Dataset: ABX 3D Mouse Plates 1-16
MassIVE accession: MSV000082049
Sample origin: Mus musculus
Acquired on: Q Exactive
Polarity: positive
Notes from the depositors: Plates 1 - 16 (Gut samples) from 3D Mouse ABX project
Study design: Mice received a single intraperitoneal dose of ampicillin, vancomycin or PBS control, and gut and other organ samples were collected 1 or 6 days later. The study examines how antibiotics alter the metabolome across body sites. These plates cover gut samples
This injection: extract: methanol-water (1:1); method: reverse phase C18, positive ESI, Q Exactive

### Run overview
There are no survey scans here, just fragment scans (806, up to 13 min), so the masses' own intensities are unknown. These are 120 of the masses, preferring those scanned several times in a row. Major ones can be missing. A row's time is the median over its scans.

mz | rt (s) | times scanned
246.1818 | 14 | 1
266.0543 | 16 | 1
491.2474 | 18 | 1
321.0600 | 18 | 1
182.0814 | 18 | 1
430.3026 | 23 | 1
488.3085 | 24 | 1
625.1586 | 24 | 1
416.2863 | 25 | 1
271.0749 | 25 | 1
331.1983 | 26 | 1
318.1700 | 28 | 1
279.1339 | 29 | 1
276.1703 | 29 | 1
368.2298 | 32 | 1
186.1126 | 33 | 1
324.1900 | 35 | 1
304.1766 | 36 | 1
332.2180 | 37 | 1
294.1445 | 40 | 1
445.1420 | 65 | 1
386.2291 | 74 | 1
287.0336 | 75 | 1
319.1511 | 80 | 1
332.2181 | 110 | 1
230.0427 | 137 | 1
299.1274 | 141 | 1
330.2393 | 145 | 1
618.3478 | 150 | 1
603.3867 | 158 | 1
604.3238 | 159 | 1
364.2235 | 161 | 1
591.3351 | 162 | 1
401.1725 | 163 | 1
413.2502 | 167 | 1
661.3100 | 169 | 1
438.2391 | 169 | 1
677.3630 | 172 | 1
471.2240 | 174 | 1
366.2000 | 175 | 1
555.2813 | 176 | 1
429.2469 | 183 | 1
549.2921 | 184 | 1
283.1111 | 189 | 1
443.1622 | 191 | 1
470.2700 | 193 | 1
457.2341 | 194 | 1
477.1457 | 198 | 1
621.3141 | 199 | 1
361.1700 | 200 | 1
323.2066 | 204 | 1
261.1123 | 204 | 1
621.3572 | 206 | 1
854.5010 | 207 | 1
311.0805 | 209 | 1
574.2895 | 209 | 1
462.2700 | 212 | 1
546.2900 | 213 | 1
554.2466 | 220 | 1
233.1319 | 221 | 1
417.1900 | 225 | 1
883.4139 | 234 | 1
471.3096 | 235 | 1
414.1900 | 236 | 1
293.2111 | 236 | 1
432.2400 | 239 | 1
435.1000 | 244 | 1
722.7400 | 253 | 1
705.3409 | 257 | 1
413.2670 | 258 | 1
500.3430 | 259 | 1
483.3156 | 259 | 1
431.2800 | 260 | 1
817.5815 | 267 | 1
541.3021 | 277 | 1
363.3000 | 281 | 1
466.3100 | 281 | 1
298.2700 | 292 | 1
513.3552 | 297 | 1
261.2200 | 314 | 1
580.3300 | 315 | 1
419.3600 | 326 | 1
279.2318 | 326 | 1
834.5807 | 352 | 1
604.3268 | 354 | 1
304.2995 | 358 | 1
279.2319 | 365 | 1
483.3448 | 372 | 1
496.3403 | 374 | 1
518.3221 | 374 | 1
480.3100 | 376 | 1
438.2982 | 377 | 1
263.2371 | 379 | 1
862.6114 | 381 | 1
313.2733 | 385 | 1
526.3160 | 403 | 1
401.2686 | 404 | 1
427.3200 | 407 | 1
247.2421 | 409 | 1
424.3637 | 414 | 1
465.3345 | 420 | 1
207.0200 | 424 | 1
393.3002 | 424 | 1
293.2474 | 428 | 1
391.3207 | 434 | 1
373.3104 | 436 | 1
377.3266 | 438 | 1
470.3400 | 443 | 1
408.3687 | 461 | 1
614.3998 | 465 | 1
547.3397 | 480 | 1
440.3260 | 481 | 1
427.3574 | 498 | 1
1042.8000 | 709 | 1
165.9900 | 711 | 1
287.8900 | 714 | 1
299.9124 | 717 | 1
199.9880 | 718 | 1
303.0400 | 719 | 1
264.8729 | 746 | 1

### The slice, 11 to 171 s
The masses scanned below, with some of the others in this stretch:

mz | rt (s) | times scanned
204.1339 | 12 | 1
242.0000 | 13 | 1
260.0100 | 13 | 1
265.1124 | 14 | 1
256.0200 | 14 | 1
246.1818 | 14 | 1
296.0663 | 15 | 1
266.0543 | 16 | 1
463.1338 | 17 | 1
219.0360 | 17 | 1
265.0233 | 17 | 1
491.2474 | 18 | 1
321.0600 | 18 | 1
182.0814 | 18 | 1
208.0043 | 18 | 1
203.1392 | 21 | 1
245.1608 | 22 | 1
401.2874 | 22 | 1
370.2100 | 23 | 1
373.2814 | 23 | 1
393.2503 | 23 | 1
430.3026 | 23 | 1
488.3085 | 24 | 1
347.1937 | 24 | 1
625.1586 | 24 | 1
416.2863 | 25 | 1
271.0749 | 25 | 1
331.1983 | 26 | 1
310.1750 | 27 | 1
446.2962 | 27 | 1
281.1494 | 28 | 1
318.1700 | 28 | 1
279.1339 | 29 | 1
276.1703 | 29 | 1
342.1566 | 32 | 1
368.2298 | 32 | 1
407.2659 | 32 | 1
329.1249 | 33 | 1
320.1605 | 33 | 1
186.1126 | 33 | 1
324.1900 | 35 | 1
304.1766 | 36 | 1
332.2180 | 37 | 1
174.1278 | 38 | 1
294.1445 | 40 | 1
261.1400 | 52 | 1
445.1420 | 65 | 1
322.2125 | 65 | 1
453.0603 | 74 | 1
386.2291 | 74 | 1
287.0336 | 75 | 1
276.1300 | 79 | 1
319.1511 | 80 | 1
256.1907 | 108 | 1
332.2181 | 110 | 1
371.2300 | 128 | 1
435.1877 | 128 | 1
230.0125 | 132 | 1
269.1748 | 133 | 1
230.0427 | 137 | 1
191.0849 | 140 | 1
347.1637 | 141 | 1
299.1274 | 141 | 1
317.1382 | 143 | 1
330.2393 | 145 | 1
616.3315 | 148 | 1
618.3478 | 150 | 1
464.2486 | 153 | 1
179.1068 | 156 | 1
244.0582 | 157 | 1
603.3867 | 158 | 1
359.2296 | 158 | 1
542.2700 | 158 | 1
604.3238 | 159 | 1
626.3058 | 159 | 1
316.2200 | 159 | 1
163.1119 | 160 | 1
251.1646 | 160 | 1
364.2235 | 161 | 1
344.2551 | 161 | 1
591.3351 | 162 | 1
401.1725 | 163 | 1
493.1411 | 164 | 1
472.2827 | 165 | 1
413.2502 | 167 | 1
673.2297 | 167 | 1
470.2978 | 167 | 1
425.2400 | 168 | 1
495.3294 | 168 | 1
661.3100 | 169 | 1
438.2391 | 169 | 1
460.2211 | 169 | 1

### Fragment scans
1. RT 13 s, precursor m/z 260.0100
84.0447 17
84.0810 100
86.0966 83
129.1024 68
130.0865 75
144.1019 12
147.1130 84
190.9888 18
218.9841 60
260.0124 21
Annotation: Ion formula probably C9H7N3NaO3S+. Another ion of the same compound would help confirm this. Some main peaks are unassigned, so the spectrum may be mixed.

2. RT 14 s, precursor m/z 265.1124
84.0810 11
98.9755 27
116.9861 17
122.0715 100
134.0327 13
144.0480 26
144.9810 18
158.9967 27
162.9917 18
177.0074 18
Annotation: The ion is C12H17N4OS+. Likely class: Diazines.
Assigned peaks:
84.0810 = C5H10N+
122.0715 = C6H8N3+
144.0480 = C6H10NOS+

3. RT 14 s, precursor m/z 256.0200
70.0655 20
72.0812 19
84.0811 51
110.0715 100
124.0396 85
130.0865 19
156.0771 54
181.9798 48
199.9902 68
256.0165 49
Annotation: Not annotated.

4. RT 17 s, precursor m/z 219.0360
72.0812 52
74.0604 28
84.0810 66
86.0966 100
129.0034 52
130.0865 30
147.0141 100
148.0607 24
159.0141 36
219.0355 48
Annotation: Precursor loses C2H4O2 to 159.0141. Small ions: 148.0607 C5H10NO4+.

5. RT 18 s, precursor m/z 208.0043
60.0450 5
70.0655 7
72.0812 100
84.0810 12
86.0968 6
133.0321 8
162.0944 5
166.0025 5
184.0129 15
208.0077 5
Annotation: No annotation.

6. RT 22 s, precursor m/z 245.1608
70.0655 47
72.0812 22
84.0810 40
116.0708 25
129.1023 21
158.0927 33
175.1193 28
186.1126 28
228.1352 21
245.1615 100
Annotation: C10H21N4O3+; most likely C10H20N4O3 as [M+H]+. No structure assigned. Likely class: Carboxylic acids and derivatives.
Assigned peaks:
70.0655 = C4H8N+
72.0812 = C4H10N+
84.0810 = C5H10N+
116.0708 = C5H10NO2+
129.1023 = C6H13N2O+
158.0927 = C6H12N3O2+ loss of C4H9NO
175.1193 = C6H15N4O2+ loss of C4H6O
186.1126 = C9H16NO3+ loss of CH5N3
228.1352 = C10H18N3O3+ loss of NH3
245.1615 = C10H21N4O3+ precursor
Ranked candidates for C10H20N4O3 [M+H]+:
C4:0 N-Acyl Arginine, CCCC(=O)NC(CCCNC(=N)N)C(=O)O (in silico) (7%)
CC(C)C(=O)NC(CCCNC(=N)N)C(=O)O (in silico) (4%)
not listed (89%)

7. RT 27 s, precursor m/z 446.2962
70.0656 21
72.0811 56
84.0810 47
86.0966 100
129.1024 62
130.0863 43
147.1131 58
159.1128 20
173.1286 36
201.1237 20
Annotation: C20H40N5O6+; most likely C20H39N5O6 as [M+H]+. No structure assigned. Likely class: Polypeptides.
Assigned peaks:
70.0656 = C4H8N+
72.0811 = C4H10N+
84.0810 = C5H10N+
86.0966 = C5H12N+
129.1024 = C6H13N2O+
130.0863 = C6H12NO2+
147.1131 = C6H15N2O2+
159.1128 = C7H15N2O2+
173.1286 = C8H17N2O2+
201.1237 = C9H17N2O3+

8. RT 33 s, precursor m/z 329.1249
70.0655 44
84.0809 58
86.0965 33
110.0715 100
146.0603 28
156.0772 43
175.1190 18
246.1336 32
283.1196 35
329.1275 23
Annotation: C16H17N4O4+; most likely C16H16N4O4 as [M+H]+. No structure assigned. Likely class: Carboxylic acids and derivatives.
Assigned peaks:
70.0655 = C4H8N+
84.0809 = C5H10N+
110.0715 = C5H8N3+
146.0603 = C9H8NO+
156.0772 = C6H10N3O2+
283.1196 = C15H15N4O2+ loss of CH2O2
329.1275 = C16H17N4O4+ precursor

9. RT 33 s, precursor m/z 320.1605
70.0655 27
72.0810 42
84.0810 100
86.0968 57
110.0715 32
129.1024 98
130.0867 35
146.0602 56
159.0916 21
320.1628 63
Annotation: C16H22N3O4+; most likely C16H21N3O4 as [M+H]+. No structure assigned.
Assigned peaks:
70.0655 = C4H8N+
72.0810 = C4H10N+
84.0810 = C5H10N+
86.0968 = C5H12N+
110.0715 = C5H8N3+
129.1024 = C6H13N2O+
130.0867 = C6H12NO2+
146.0602 = C9H8NO+
159.0916 = C10H11N2+
320.1628 = C16H22N3O4+ precursor
Ranked candidates for C16H21N3O4 [M+H]+:
NCCCCC(NC(=O)Cc1c[nH]c2ccc(O)cc12)C(=O)O (in silico) (12%)
NCCCC(NC(Cc1c[nH]c2ccccc12)C(=O)O)C(=O)O (4%)
not listed (84%)

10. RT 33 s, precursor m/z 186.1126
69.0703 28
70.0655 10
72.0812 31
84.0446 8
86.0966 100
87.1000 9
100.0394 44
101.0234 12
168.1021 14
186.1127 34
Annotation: The ion is C9H16NO3+.
Assigned peaks:
69.0703 = C5H9+
70.0655 = C4H8N+
72.0812 = C4H10N+
84.0446 = C4H6NO+
86.0966 = C5H12N+
100.0394 = C4H6NO2+ loss of C5H10O
101.0234 = C4H5O3+ loss of C5H11N
168.1021 = C9H14NO2+ loss of H2O
186.1127 = C9H16NO3+ precursor

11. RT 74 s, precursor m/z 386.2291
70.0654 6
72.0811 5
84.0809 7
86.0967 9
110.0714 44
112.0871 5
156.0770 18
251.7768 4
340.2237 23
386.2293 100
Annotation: Ion formula probably C18H32N3O6+. Likely class: Carboxylic acids and derivatives.
Assigned peaks:
70.0654 = C4H8N+
72.0811 = C4H10N+
84.0809 = C5H10N+
86.0967 = C5H12N+
110.0714 = C5H8N3+
112.0871 = C5H10N3+
156.0770 = C6H10N3O2+
340.2237 = C17H30N3O4+ loss of CH2O2
386.2293 = C18H32N3O6+ precursor

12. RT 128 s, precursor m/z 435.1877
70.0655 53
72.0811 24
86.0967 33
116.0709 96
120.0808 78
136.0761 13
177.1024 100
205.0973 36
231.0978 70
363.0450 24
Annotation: C20H27N4O7+; most likely C20H26N4O7 as [M+H]+. No structure assigned. Likely class: Carboxylic acids and derivatives.
Assigned peaks:
70.0655 = C4H8N+
72.0811 = C4H10N+
86.0967 = C5H12N+
116.0709 = C5H10NO2+
120.0808 = C8H10N+
136.0761 = C8H10NO+
177.1024 = C10H13N2O+
205.0973 = C11H13N2O2+
231.0978 = C9H15N2O5+
Ranked candidates for C20H26N4O7 [M+H]+:
NCC(=O)NC(Cc1ccccc1)C(=O)NC(CC(=O)O)C(=O)N1CCCC1C(=O)O (in silico) (22%)
not listed (78%)

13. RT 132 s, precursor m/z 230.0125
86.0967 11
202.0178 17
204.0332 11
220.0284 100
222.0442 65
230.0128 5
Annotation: Precursor loses CO to 202.0178.

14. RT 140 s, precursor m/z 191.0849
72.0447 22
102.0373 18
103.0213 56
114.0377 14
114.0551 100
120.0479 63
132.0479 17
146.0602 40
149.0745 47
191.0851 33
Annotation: C7H15N2O2S+; most likely C7H14N2O2S as [M+H]+. No structure assigned. Likely class: Carboxylic acids and derivatives.
Assigned peaks:
72.0447 = C3H6NO+
102.0373 = C4H8NS+ loss of C3H7NO2
103.0213 = C4H7OS+ loss of C3H8N2O
114.0377 = C5H8NS+ loss of C2H7NO2
114.0551 = C5H8NO2+ loss of C2H7NS
120.0479 = C4H10NOS+ loss of C3H5NO
132.0479 = C5H10NOS+ loss of C2H5NO
149.0745 = C5H13N2OS+ loss of C2H2O
191.0851 = C7H15N2O2S+ precursor
Ranked candidates for C7H14N2O2S [M+H]+:
S-[2-(3-aminopropanoylamino)ethyl] ethanethioate, CC(=O)SCCNC(=O)CCN (38%)
CC(=O)NCCC(=O)SCCN (in silico) (4%)
not listed (58%)

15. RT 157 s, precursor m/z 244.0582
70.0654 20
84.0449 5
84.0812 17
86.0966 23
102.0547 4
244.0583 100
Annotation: Ion formula probably C11H11NNaO4+. Another ion of the same compound would help confirm this.

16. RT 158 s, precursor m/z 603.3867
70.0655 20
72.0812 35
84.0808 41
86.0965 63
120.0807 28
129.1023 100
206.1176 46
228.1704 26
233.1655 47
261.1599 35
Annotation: C31H51N6O6+; most likely C31H50N6O6 as [M+H]+. No structure assigned.
Assigned peaks:
70.0655 = C4H8N+
72.0812 = C4H10N+
84.0808 = C5H10N+
86.0965 = C5H12N+
120.0807 = C8H10N+
129.1023 = C6H13N2O+
206.1176 = C12H16NO2+
228.1704 = C11H22N3O2+
233.1655 = C14H21N2O+
261.1599 = C15H21N2O2+
Ranked candidates for C31H50N6O6 [M+H]+:
CCC(C)C(NC(=O)C(N)Cc1ccccc1)C(=O)NC(C(=O)NC(CCCCN)C(=O)N1CCCC1C(=O)O)C(C)C (in silico) (7%)
CCC(C)C(N)C(=O)NC(Cc1ccccc1)C(=O)NC(C(=O)NC(CCCCN)C(=O)N1CCCC1C(=O)O)C(C)C (in silico) (4%)
not listed (89%)

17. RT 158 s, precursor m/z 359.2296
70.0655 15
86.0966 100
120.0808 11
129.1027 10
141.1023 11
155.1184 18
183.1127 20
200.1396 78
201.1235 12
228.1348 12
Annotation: Tentatively Asn-Leu-Ile, CCC(C)C(NC(=O)C(CC(C)C)NC(=O)C(N)CC(N)=O)C(=O)O or a related isomer (C16H30N4O5, [M+H]+). Likely class: Polypeptides.
Assigned peaks:
70.0655 = C4H8N+
86.0966 = C5H12N+
120.0808 = C8H10N+
129.1027 = C6H13N2O+
141.1023 = C7H13N2O+
155.1184 = C8H15N2O+
183.1127 = C9H15N2O2+
200.1396 = C9H18N3O2+
201.1235 = C9H17N2O3+
228.1348 = C10H18N3O3+

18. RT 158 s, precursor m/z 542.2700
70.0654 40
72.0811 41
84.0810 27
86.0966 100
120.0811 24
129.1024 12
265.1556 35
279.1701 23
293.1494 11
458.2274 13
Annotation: C25H40N3O10+; most likely C25H39N3O10 as [M+H]+. No structure assigned. Likely class: Carboxylic acids and derivatives.
Assigned peaks:
70.0654 = C4H8N+
72.0811 = C4H10N+
84.0810 = C5H10N+
86.0966 = C5H12N+
120.0811 = C8H10N+
129.1024 = C6H13N2O+
265.1556 = C14H21N2O3+
279.1701 = C15H23N2O3+
293.1494 = C15H21N2O4+
458.2274 = C21H34N2O9+•
Ranked candidates for C25H39N3O10 [M+H]+:
CCC(C)C(NC(=O)C(NCC(=O)C(O)C(O)C(O)CO)C(C)O)C(=O)NC(Cc1ccccc1)C(=O)O (in silico) (17%)
not listed (83%)

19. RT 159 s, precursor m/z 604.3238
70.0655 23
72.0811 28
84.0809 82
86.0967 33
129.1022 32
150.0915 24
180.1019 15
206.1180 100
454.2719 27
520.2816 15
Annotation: Ion formula probably C31H46N3O9+.
Assigned peaks:
70.0655 = C4H8N+
72.0811 = C4H10N+
84.0809 = C5H10N+
86.0967 = C5H12N+
129.1022 = C6H13N2O+
150.0915 = C9H12NO+
180.1019 = C10H14NO2+
206.1180 = C12H16NO2+
454.2719 = C26H36N3O4+
520.2816 = C30H38N3O5+
Ranked candidates for C31H45N3O9 [M+H]+:
O=C(CCc1ccc(O)cc1)NCCCN(CCCCNCC(=O)C(O)C(O)C(O)CO)C(=O)CCc1ccc(O)cc1 (in silico) (14%)
not listed (86%)

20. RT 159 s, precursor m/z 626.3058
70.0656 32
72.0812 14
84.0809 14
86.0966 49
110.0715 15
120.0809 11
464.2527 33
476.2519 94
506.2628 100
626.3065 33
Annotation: Precursor loses C6H10O5 to 464.2527. Small ions: 120.0809 C8H10N+, 110.0715 C5H8N3+, 86.0966 C5H12N+, 84.0809 C5H10N+, 72.0812 C4H10N+, 70.0656 C4H8N+.

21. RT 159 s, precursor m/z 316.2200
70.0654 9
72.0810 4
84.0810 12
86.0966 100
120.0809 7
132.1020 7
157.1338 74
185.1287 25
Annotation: Small ions: 132.1020 C6H14NO2+, 86.0966 C5H12N+, 84.0810 C5H10N+, 70.0654 C4H8N+.

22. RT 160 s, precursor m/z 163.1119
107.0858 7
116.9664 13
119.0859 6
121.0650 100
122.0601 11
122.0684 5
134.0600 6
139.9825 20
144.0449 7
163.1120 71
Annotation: C11H15O+; most likely C11H14O as [M+H]+. No structure assigned.
Assigned peaks:
107.0858 = C8H11+ loss of C3H4O
119.0859 = C9H11+ loss of C2H4O
121.0650 = C8H9O+ loss of C3H6
163.1120 = C11H15O+ precursor
Ranked candidates for C11H14O [M+H]+:
4'-Isopropylacetophenone, CC(=O)c1ccc(C(C)C)cc1 (44%)
not listed (56%)

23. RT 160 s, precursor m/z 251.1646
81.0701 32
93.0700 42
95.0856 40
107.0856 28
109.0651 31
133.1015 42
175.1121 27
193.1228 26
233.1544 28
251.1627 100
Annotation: Level 3: related to the [M+H-2H2O]+ ion of Dihydroartemisinin, CC1CCC2C(C)C(O)OC3OC4(C)CCC1C32OO4, with +H2 (+2.0157 Da). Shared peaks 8, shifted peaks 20. Ion formula C15H23O3+. The scaffold is a hypothesis.
Assigned peaks:
81.0701 = C6H9+
93.0700 = C7H9+
95.0856 = C7H11+
107.0856 = C8H11+
109.0651 = C7H9O+
133.1015 = C10H13+
175.1121 = C12H15O+ loss of C3H8O2
193.1228 = C12H17O2+ loss of C3H6O
233.1544 = C15H21O2+ loss of H2O
251.1627 = C15H23O3+ precursor

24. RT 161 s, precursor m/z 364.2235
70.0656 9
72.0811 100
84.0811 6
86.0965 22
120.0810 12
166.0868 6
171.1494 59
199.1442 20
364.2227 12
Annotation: Likely Val-Val-Phe, CC(C)C(N)C(=O)NC(C(=O)NC(Cc1ccccc1)C(=O)O)C(C)C or a close isomer (C19H29N3O4, [M+H]+). Likely class: Polypeptides.
Assigned peaks:
70.0656 = C4H8N+
72.0811 = C4H10N+
84.0811 = C5H10N+
86.0965 = C5H12N+
120.0810 = C8H10N+
166.0868 = C9H12NO2+
171.1494 = C9H19N2O+
199.1442 = C10H19N2O2+
364.2227 = C19H30N3O4+ precursor

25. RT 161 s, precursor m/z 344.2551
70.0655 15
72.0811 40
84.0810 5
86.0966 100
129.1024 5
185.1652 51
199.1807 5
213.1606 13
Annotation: C17H34N3O4+; most likely C17H33N3O4 as [M+H]+. No structure assigned. Likely class: Polypeptides.
Assigned peaks:
70.0655 = C4H8N+
72.0811 = C4H10N+
84.0810 = C5H10N+
86.0966 = C5H12N+
129.1024 = C6H13N2O+
185.1652 = C10H21N2O+
199.1807 = C11H23N2O+
213.1606 = C11H21N2O2+
Ranked candidates for C17H33N3O4 [M+H]+:
Val-Ile-Ile, CCC(C)C(NC(=O)C(NC(=O)C(N)C(C)C)C(C)CC)C(=O)O (6%)
Val-Ile-Leu, CCC(C)C(NC(=O)C(N)C(C)C)C(=O)NC(CC(C)C)C(=O)O (4%)
Val-Leu-Ile, CCC(C)C(NC(=O)C(CC(C)C)NC(=O)C(N)C(C)C)C(=O)O (3%)
not listed (87%)

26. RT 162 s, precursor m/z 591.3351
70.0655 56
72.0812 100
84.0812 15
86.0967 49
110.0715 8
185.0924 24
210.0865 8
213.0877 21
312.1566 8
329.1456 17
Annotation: Ion formula probably C25H47N6O10+. Another ion of the same compound would help confirm this.
Assigned peaks:
70.0655 = C4H8N+
72.0812 = C4H10N+
84.0812 = C5H10N+
86.0967 = C5H12N+
110.0715 = C5H8N3+
185.0924 = C8H13N2O3+
213.0877 = C9H13N2O4+
312.1566 = C14H22N3O5+

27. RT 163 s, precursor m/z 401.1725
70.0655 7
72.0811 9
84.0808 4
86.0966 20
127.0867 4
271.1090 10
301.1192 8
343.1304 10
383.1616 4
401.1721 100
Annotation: Ranked ion formulas (unconfirmed): C21H25N2O6+ 0.24. Precursor loses H2O to 383.1616. Small ions: 127.0867 C6H11N2O+, 86.0966 C5H12N+, 84.0808 C5H10N+, 72.0811 C4H10N+, 70.0655 C4H8N+.

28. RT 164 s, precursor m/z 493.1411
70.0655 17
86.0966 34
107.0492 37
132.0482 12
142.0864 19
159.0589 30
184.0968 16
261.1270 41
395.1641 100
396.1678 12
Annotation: Precursor loses H3PO4 to 395.1641. Small ions: 142.0864 C7H12NO2+, 107.0492 C7H7O+, 86.0966 C5H12N+, 70.0655 C4H8N+.

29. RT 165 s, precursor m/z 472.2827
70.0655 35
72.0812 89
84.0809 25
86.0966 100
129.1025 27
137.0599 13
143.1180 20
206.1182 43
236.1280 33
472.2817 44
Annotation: C26H38N3O5+; most likely C26H37N3O5 as [M+H]+. No structure assigned. This scan alone may not settle the call.
Assigned peaks:
70.0655 = C4H8N+
72.0812 = C4H10N+
84.0809 = C5H10N+
86.0966 = C5H12N+
129.1025 = C6H13N2O+
137.0599 = C8H9O2+
143.1180 = C7H15N2O+
206.1182 = C12H16NO2+
236.1280 = C13H18NO3+
472.2817 = C26H38N3O5+ precursor
Ranked candidates for C26H37N3O5 [M+H]+:
COc1cc(CCC(=O)NCCCN(CCCCN)C(=O)CCc2ccc(O)cc2)ccc1O (in silico) (9%)
COc1cc(CCC(=O)N(CCCCN)CCCNC(=O)CCc2ccc(O)cc2)ccc1O (in silico) (4%)
not listed (87%)

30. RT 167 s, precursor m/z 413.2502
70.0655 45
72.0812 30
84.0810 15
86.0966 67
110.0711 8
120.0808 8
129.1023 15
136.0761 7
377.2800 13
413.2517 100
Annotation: Small ions: 136.0761 C8H10NO+, 129.1023 C6H13N2O+, 120.0808 C8H10N+, 110.0711 C5H8N3+, 86.0966 C5H12N+, 84.0810 C5H10N+, 72.0812 C4H10N+, 70.0655 C4H8N+.

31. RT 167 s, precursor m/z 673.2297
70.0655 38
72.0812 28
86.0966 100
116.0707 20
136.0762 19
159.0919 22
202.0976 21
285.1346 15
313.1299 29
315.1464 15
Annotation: C30H37N6O10S+; most likely C30H36N6O10S as [M+H]+. No structure assigned.
Assigned peaks:
70.0655 = C4H8N+
72.0812 = C4H10N+
86.0966 = C5H12N+
116.0707 = C5H10NO2+
136.0762 = C8H10NO+
159.0919 = C10H11N2+
202.0976 = C11H12N3O+

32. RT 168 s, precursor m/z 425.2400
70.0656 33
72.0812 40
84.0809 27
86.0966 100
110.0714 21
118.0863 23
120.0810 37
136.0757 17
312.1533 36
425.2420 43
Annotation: The ion is C20H33N4O6+. Another ion of the same compound would help confirm this.
Assigned peaks:
70.0656 = C4H8N+
72.0812 = C4H10N+
84.0809 = C5H10N+
86.0966 = C5H12N+
110.0714 = C5H8N3+
118.0863 = C5H12NO2+
120.0810 = C8H10N+
136.0757 = C8H10NO+
425.2420 = C20H33N4O6+ precursor

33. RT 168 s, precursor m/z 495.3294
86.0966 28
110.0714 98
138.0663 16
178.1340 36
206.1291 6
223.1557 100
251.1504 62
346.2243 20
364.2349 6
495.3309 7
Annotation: C24H43N6O5+; most likely C24H42N6O5 as [M+H]+. No structure assigned.
Assigned peaks:
86.0966 = C5H12N+
110.0714 = C5H8N3+
138.0663 = C6H8N3O+
178.1340 = C10H16N3+
206.1291 = C11H16N3O+
223.1557 = C11H19N4O+
251.1504 = C12H19N4O2+
346.2243 = C18H28N5O2+
364.2349 = C18H30N5O3+
495.3309 = C24H43N6O5+ precursor

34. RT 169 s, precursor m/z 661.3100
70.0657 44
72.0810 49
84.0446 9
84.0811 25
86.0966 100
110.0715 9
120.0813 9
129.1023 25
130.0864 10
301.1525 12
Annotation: Small ions: 130.0864 C6H12NO2+, 129.1023 C6H13N2O+, 120.0813 C8H10N+, 110.0715 C5H8N3+, 86.0966 C5H12N+, 84.0811 C5H10N+, 84.0446 C4H6NO+, 72.0810 C4H10N+, 70.0657 C4H8N+.

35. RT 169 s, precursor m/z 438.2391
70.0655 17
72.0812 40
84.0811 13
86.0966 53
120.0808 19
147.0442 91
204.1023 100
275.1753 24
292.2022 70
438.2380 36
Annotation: [M+H]+ of C25H31N3O4. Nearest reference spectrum Dicoumaroyl Spermidine, O=C(C=Cc1ccc(O)cc1)NCCCCNCCCNC(=O)C=Cc1ccc(O)cc1; the fit is partial, so an isomer is as likely. Belongs to Benzene and substituted derivatives.
Assigned peaks:
72.0812 = C4H10N+
147.0442 = C9H7O2+
204.1023 = C12H14NO2+
275.1753 = C16H23N2O2+
292.2022 = C16H26N3O2+
438.2380 = C25H32N3O4+ precursor

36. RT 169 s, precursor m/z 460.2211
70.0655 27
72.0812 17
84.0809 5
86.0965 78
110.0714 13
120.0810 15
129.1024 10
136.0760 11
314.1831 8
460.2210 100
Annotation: Comes out with scan 35, and together they fit one molecule, C25H31N3O4, as [M+H]+ there and [M+Na]+ here. Going by this scan only: Ion formula probably C22H30N5O6+. Another ion of the same compound would help confirm this.
Assigned peaks:
70.0655 = C4H8N+
72.0812 = C4H10N+
84.0809 = C5H10N+
86.0965 = C5H12N+
110.0714 = C5H8N3+
120.0810 = C8H10N+
129.1024 = C6H13N2O+
136.0760 = C8H10NO+
314.1831 = C13H24N5O4+
460.2210 = C22H30N5O6+ precursor

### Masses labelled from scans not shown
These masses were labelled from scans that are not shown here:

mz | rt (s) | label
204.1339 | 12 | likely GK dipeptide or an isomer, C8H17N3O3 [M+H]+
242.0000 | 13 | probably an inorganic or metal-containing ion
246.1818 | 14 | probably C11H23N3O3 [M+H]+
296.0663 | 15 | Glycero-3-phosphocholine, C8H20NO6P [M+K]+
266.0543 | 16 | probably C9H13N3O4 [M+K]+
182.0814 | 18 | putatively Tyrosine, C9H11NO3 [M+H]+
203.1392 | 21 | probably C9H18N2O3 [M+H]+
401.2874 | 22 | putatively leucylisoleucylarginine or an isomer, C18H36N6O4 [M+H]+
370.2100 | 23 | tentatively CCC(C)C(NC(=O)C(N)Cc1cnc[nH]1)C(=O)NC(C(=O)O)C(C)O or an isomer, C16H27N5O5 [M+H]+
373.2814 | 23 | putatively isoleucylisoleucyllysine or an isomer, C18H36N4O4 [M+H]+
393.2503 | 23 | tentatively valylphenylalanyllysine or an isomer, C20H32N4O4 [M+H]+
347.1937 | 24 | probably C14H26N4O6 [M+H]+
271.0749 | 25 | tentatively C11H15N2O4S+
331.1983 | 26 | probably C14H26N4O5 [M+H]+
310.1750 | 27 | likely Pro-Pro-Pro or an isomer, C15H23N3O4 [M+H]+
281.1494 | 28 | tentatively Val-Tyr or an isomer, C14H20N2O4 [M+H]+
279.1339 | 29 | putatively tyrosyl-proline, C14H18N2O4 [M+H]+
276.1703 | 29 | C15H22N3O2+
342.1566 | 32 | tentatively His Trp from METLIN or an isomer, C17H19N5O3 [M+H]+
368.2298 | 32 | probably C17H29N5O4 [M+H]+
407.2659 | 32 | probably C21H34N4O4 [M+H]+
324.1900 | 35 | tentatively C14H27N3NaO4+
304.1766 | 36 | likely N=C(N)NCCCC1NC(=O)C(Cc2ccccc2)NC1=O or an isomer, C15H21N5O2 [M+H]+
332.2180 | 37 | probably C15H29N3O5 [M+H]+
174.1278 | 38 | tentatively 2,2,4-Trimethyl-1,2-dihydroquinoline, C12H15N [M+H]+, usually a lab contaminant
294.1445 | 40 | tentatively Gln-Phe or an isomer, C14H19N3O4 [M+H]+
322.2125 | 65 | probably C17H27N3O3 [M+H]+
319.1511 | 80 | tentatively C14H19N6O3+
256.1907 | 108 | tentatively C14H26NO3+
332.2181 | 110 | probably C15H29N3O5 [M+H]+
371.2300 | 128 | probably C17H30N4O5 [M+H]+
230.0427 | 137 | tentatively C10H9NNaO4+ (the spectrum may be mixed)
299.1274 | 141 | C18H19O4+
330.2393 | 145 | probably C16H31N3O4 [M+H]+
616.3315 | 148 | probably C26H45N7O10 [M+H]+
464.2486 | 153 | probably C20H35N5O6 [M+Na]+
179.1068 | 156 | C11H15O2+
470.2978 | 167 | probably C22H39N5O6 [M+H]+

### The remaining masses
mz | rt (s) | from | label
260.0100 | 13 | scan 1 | tentatively C9H7N3NaO3S+ (the spectrum may be mixed)
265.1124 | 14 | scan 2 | C12H17N4OS+
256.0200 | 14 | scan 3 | unknown
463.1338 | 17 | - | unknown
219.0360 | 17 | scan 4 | unknown
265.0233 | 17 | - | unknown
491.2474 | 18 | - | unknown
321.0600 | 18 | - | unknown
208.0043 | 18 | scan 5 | unknown
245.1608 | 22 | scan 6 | probably C10H20N4O3 [M+H]+
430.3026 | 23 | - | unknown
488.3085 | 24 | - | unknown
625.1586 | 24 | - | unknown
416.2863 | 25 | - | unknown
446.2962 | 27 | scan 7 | probably C20H39N5O6 [M+H]+
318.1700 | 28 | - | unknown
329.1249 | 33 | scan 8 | probably C16H16N4O4 [M+H]+
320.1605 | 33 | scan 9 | probably C16H21N3O4 [M+H]+
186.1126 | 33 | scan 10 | C9H16NO3+
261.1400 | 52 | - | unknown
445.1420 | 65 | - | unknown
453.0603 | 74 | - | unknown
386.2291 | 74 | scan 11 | tentatively C18H32N3O6+
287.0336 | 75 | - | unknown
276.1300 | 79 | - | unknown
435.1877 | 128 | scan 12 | probably C20H26N4O7 [M+H]+
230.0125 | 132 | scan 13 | unknown
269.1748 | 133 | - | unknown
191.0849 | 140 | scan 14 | probably C7H14N2O2S [M+H]+
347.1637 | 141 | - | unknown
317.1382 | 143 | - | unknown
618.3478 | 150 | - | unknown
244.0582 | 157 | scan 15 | tentatively C11H11NNaO4+
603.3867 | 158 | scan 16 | probably C31H50N6O6 [M+H]+
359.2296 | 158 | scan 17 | tentatively Asn-Leu-Ile or an isomer, C16H30N4O5 [M+H]+
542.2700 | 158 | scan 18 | probably C25H39N3O10 [M+H]+
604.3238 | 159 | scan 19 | tentatively C31H46N3O9+
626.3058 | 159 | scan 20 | unknown
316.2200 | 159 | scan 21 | unknown
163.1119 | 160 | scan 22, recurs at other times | probably C11H14O [M+H]+ (perhaps background, or a peak's tail)
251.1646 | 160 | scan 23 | C15H23O3+
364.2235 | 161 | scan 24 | likely Val-Val-Phe or an isomer, C19H29N3O4 [M+H]+
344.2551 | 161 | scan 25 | probably C17H33N3O4 [M+H]+
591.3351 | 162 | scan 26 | tentatively C25H47N6O10+
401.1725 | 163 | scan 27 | unknown
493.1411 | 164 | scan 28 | unknown
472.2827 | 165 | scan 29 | probably C26H37N3O5 [M+H]+
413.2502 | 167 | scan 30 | unknown
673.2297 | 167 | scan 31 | probably C30H36N6O10S [M+H]+
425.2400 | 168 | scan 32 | probably C20H33N4O6+
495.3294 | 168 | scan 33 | probably C24H42N6O5 [M+H]+
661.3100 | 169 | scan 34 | unknown
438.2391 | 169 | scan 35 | tentatively Dicoumaroyl Spermidine or an isomer, C25H31N3O4 [M+H]+
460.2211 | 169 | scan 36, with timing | tentatively C22H30N5O6+, though it may just be [M+Na]+ of the molecule that gives 438.2391 (tentatively Dicoumaroyl Spermidine or an isomer)